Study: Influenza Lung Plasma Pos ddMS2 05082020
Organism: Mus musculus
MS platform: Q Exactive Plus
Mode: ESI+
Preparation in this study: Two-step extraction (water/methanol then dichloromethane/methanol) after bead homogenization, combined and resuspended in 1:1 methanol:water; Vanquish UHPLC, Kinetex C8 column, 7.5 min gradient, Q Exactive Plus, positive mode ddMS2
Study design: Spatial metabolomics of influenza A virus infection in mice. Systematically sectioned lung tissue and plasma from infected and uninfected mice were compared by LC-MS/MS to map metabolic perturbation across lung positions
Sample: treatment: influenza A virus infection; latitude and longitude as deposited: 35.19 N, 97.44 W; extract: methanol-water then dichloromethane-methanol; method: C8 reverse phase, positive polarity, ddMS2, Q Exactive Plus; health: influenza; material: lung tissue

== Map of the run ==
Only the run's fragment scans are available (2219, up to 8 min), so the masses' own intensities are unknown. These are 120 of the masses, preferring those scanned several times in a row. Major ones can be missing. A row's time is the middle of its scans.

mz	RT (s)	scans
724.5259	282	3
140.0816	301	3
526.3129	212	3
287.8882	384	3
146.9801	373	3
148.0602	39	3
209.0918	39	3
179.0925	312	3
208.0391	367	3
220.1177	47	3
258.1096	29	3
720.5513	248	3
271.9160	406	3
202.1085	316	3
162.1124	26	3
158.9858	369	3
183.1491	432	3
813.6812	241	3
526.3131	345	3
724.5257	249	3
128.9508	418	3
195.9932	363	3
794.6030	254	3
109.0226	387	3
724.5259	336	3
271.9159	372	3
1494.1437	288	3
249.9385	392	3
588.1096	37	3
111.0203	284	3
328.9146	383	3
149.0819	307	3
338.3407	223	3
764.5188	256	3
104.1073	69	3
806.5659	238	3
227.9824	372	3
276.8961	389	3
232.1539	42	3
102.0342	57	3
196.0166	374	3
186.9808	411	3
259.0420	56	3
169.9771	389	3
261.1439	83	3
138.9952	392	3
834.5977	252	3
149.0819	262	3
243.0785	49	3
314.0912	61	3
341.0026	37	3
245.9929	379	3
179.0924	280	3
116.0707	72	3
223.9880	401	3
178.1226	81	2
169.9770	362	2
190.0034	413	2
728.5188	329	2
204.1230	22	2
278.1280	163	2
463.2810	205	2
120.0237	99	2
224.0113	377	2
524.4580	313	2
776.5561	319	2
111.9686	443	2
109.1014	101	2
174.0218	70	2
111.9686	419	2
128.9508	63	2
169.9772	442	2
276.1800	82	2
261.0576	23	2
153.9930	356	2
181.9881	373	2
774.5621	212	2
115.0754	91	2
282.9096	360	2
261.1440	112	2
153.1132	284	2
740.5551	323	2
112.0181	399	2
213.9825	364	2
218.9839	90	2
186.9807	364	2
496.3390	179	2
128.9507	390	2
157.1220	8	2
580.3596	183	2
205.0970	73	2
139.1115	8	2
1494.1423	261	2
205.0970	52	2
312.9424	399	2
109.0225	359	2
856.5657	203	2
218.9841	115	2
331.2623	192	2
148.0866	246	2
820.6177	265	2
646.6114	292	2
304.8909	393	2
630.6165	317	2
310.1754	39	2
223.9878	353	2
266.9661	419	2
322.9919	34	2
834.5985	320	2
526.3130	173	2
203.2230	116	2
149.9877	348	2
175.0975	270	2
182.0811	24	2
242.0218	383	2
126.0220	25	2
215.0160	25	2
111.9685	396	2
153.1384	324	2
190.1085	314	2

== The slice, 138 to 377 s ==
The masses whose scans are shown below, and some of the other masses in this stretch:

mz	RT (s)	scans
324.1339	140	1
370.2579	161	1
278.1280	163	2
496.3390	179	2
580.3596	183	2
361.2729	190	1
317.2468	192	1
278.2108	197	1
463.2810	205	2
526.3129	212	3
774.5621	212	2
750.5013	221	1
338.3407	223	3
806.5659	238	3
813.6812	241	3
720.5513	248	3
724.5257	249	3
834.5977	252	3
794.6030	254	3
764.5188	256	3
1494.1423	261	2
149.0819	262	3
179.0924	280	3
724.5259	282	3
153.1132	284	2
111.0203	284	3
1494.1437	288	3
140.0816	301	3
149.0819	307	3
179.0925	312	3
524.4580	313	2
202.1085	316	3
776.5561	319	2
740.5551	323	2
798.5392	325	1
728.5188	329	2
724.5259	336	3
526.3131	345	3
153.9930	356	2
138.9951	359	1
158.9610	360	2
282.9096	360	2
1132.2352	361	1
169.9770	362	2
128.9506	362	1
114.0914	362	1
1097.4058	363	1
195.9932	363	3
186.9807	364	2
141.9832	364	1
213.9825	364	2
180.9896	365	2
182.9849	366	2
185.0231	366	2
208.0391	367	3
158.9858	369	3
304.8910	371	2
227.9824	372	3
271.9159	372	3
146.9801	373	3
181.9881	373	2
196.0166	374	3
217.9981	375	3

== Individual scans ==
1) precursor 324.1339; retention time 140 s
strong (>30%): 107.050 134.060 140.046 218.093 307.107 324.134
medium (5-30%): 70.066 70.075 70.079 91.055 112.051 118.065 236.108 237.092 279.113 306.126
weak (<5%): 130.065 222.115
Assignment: Ion formula probably C18H18N3O3+.
Assigned peaks:
  324.134: C18H18N3O3+ precursor
  306.126: C18H16N3O2+ (loss of H2O)
  279.113: C17H15N2O2+ (loss of CH3NO)
  237.092: C16H13O2+ (loss of C2H5N3O)
  236.108: C16H14NO+ (loss of C2H4N2O2)
  218.093: C11H12N3O2+ (loss of C7H6O)
  140.046: C5H6N3O2+ (loss of C13H12O)
  134.060: C8H8NO+ (loss of C10H10N2O2)
  130.065: C9H8N+ (loss of C9H10N2O3)
  118.065: C8H8N+
  112.051: C4H6N3O+
  107.050: C7H7O+
  91.055: C7H7+
  70.066: C4H8N+

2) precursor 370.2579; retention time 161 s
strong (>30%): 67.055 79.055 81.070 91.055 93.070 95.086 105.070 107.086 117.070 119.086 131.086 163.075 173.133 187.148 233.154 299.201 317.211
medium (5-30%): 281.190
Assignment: Composition C20H36NO5+; not identified further. Likely class: Fatty Acyls.
Assigned peaks:
  317.211: C20H29O3+ (loss of 2 H2O + NH3)
  299.201: C20H27O2+
  187.148: C14H19+
  173.133: C13H17+
  163.075: C10H11O2+
  131.086: C10H11+
  119.086: C9H11+
  117.070: C9H9+
  107.086: C8H11+
  105.070: C8H9+
  95.086: C7H11+
  93.070: C7H9+
  91.055: C7H7+
  81.070: C6H9+
  79.055: C6H7+
  67.055: C5H7+

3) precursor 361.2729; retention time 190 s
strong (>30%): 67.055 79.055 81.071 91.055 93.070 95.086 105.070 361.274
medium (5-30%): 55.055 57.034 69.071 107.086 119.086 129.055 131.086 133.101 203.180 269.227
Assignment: Composition C23H37O3+; not identified further.
Assigned peaks:
  361.274: C23H37O3+ precursor
  269.227: C20H29+ (loss of C3H8O3)
  203.180: C15H23+ (loss of C8H14O3)
  133.101: C10H13+
  131.086: C10H11+
  129.055: C6H9O3+
  119.086: C9H11+
  107.086: C8H11+
  105.070: C8H9+
  95.086: C7H11+
  93.070: C7H9+
  91.055: C7H7+
  81.071: C6H9+
  79.055: C6H7+
  69.071: C5H9+
  67.055: C5H7+
  57.034: C3H5O+
  55.055: C4H7+

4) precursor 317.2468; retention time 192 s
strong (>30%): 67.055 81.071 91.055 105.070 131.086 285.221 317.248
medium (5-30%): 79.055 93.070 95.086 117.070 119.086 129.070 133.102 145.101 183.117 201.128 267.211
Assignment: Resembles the [M+H-H2O]+ spectrum of FA 20:4;O (m/z 303.2319); the precursor differs by +CH2. That gives C21H33O2+. Probably one more CH2 (methylated form or homolog); the site is not known. The scaffold is a hypothesis.
Assigned peaks:
  317.248: C21H33O2+ precursor
  285.221: C20H29O+ (loss of CH4O)
  267.211: C20H27+
  201.128: C14H17O+ (loss of C7H16O)
  145.101: C11H13+ (loss of C10H20O2)
  133.102: C10H13+ (loss of C11H20O2)
  131.086: C10H11+ (loss of C11H22O2)
  129.070: C10H9+ (loss of C11H24O2)
  119.086: C9H11+ (loss of C12H22O2)
  117.070: C9H9+
  105.070: C8H9+
  95.086: C7H11+
  93.070: C7H9+
  91.055: C7H7+
  81.071: C6H9+
  79.055: C6H7+
  67.055: C5H7+

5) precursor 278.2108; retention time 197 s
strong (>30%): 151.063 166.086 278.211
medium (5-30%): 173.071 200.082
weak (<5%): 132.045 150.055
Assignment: Neutral formula C17H27NO2 ([M+H]+); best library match 2-Ethylhexyl 4-(dimethylamino)benzoate, SMILES CCCCC(CC)COC(=O)c1ccc(N(C)C)cc1. Ambiguous: Terbucarb (CNC(=O)Oc1c(C(C)(C)C)cc(C)cc1C(C)(C)C) fits too. Belongs to Benzenoids / Benzene and substituted derivatives.
Assigned peaks:
  278.211: C17H28NO2+ precursor
  166.086: C9H12NO2+ (loss of C8H16)
  151.063: C8H9NO2+•
  150.055: C8H8NO2+ (loss of C9H20)

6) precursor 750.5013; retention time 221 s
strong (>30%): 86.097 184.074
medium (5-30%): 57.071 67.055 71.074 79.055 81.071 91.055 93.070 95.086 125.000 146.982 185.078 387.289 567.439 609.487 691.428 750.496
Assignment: Composition C40H74NNaO8P+; not identified further. Likely class: Glycerophospholipids. Another ion of the same compound would help confirm this.
Assigned peaks:
  609.487: C38H66NaO4+ (loss of C2H8NO4P)
  146.982: C2H5NaO4P+
  95.086: C7H11+
  93.070: C7H9+
  91.055: C7H7+
  86.097: C5H12N+
  81.071: C6H9+
  79.055: C6H7+
  67.055: C5H7+
  57.071: C4H9+

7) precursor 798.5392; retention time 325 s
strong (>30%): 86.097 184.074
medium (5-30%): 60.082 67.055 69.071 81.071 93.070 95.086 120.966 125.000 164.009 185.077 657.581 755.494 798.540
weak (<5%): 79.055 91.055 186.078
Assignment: Composition C45H78NNaO7P+; not identified further. Likely class: Glycerophospholipids. Another ion of the same compound would help confirm this.
Assigned peaks:
  798.540: C45H78NNaO7P+ precursor
  164.009: C2H8NNaO4P+
  95.086: C7H11+
  93.070: C7H9+
  91.055: C7H7+
  86.097: C5H12N+
  81.071: C6H9+
  79.055: C6H7+
  69.071: C5H9+
  67.055: C5H7+
  60.082: C3H10N+

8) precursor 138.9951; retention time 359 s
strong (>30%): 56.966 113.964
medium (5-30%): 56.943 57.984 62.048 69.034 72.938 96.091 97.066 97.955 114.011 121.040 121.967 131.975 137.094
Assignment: Reads as inorganic or metal-containing ion.

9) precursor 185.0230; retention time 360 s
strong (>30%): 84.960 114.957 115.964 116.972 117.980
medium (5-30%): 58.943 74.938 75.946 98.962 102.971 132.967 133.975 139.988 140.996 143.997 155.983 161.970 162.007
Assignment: Reads as inorganic or metal-containing ion.

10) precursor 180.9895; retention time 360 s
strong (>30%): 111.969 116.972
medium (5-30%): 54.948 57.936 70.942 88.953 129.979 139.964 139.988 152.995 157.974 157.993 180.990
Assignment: Reads as inorganic or metal-containing ion.

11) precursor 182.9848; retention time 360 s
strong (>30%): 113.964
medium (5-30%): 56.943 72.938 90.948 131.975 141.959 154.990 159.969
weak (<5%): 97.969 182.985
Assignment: Reads as inorganic or metal-containing ion.

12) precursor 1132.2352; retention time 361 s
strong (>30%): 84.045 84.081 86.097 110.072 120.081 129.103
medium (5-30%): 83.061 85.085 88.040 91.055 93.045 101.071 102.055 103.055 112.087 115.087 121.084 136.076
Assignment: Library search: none. Formula: undetermined. Fragments with one fitting formula: 129.103 C6H13N2O+, 120.081 C8H10N+, 115.087 C5H11N2O+, 112.087 C5H10N3+, 110.072 C5H8N3+, 103.055 C8H7+, 102.055 C4H8NO2+, 101.071 C4H9N2O+, 93.045 C5H5N2+, 91.055 C7H7+, 88.040 C3H6NO2+, 86.097 C5H12N+, 84.081 C5H10N+, 84.045 C4H6NO+, 83.061 C4H7N2+.

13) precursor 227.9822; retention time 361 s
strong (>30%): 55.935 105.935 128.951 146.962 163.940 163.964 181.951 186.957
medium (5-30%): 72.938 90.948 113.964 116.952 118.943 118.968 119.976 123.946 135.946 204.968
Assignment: Reads as inorganic or metal-containing ion.

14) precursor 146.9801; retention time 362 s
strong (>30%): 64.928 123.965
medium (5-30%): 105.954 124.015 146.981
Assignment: Reads as inorganic or metal-containing ion.

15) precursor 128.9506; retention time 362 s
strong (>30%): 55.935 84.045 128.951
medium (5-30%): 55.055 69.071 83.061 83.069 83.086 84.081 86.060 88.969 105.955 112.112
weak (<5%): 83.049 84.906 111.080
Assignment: Ion formula probably C2H3Cl2O2+. This scan alone may not settle the call. Much of the strong signal is not assigned to this ion.

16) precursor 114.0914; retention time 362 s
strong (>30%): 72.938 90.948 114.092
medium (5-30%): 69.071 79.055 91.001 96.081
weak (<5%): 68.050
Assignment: Ion formula probably C6H12NO+. Much of the strong signal is not assigned to this ion.

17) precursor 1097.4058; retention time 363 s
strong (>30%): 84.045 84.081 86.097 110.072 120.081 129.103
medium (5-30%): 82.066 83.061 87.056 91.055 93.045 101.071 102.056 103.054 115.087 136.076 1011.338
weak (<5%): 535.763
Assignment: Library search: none. Formula: undetermined. Fragments with one fitting formula: 129.103 C6H13N2O+, 120.081 C8H10N+, 115.087 C5H11N2O+, 110.072 C5H8N3+, 103.054 C8H7+, 102.056 C4H8NO2+, 101.071 C4H9N2O+, 93.045 C5H5N2+, 91.055 C7H7+, 87.056 C3H7N2O+, 86.097 C5H12N+, 84.081 C5H10N+, 84.045 C4H6NO+, 83.061 C4H7N2+, 82.066 C5H8N+.

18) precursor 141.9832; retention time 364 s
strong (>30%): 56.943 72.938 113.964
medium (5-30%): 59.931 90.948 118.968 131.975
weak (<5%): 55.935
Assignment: Reads as inorganic or metal-containing ion.

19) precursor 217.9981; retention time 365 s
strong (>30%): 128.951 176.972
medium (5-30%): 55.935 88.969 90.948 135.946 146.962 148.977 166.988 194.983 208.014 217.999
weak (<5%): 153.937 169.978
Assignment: Reads as inorganic or metal-containing ion.

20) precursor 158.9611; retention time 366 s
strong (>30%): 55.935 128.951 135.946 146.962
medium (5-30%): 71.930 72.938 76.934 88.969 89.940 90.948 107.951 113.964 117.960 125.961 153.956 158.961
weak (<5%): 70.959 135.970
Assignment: Reads as inorganic or metal-containing ion.

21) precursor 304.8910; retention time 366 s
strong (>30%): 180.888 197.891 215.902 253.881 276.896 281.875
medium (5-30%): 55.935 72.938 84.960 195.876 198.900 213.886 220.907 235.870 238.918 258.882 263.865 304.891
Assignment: Reads as inorganic or metal-containing ion.

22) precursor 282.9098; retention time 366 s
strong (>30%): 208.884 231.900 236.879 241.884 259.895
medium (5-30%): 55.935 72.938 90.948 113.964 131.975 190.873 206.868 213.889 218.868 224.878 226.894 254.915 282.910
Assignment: Reads as inorganic or metal-containing ion.

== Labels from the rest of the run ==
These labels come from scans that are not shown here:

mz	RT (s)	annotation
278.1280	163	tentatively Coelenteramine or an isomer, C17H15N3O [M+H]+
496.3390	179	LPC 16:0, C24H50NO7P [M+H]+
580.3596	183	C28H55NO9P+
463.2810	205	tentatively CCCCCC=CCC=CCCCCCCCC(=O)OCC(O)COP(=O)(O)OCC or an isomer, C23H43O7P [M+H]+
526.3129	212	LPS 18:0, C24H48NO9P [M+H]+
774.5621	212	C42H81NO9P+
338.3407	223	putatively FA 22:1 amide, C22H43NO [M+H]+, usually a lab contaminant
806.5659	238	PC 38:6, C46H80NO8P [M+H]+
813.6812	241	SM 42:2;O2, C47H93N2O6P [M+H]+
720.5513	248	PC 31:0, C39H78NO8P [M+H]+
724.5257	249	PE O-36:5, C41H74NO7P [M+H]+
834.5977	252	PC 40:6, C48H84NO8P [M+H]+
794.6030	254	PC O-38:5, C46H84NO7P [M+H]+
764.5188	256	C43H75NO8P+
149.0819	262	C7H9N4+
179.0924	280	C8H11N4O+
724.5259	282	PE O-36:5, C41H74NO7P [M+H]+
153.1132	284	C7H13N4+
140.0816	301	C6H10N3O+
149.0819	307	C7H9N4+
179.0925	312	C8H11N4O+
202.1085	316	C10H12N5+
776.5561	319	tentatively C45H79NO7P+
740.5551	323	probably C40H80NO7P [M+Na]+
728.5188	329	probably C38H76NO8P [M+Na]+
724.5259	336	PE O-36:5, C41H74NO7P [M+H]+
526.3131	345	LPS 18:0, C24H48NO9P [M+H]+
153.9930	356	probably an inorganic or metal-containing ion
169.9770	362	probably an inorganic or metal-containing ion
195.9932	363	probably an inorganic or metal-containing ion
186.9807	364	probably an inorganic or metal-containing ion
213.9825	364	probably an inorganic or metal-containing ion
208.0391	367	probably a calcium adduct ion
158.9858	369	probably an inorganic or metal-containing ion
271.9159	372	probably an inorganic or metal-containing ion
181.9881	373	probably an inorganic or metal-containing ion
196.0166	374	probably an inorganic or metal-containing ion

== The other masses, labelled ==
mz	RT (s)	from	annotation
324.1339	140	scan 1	tentatively C18H18N3O3+
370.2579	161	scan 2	C20H36NO5+
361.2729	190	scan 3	C23H37O3+
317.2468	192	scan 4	C21H33O2+
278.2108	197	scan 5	putatively 2-Ethylhexyl 4-(dimethylamino)benzoate or an isomer, C17H27NO2 [M+H]+
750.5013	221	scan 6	probably C40H74NNaO8P+
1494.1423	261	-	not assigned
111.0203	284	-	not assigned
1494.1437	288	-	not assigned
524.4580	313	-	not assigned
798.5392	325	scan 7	probably C45H78NNaO7P+
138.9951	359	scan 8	probably an inorganic or metal-containing ion
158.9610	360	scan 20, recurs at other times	probably an inorganic or metal-containing ion (perhaps background, or a peak's tail)
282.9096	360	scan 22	probably an inorganic or metal-containing ion
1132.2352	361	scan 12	not assigned
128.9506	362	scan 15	tentatively C2H3Cl2O2+ (the spectrum may be mixed)
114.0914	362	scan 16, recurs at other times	tentatively C6H12NO+ (the spectrum may be mixed) (perhaps background, or a peak's tail)
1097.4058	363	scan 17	not assigned
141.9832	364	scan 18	probably an inorganic or metal-containing ion
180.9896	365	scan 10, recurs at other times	probably an inorganic or metal-containing ion (perhaps background, or a peak's tail)
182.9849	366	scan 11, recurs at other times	probably an inorganic or metal-containing ion (perhaps background, or a peak's tail)
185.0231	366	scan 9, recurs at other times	probably an inorganic or metal-containing ion (perhaps background, or a peak's tail)
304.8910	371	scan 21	probably an inorganic or metal-containing ion
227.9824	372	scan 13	probably an inorganic or metal-containing ion
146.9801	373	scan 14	probably an inorganic or metal-containing ion
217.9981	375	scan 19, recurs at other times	probably an inorganic or metal-containing ion (perhaps background, or a peak's tail)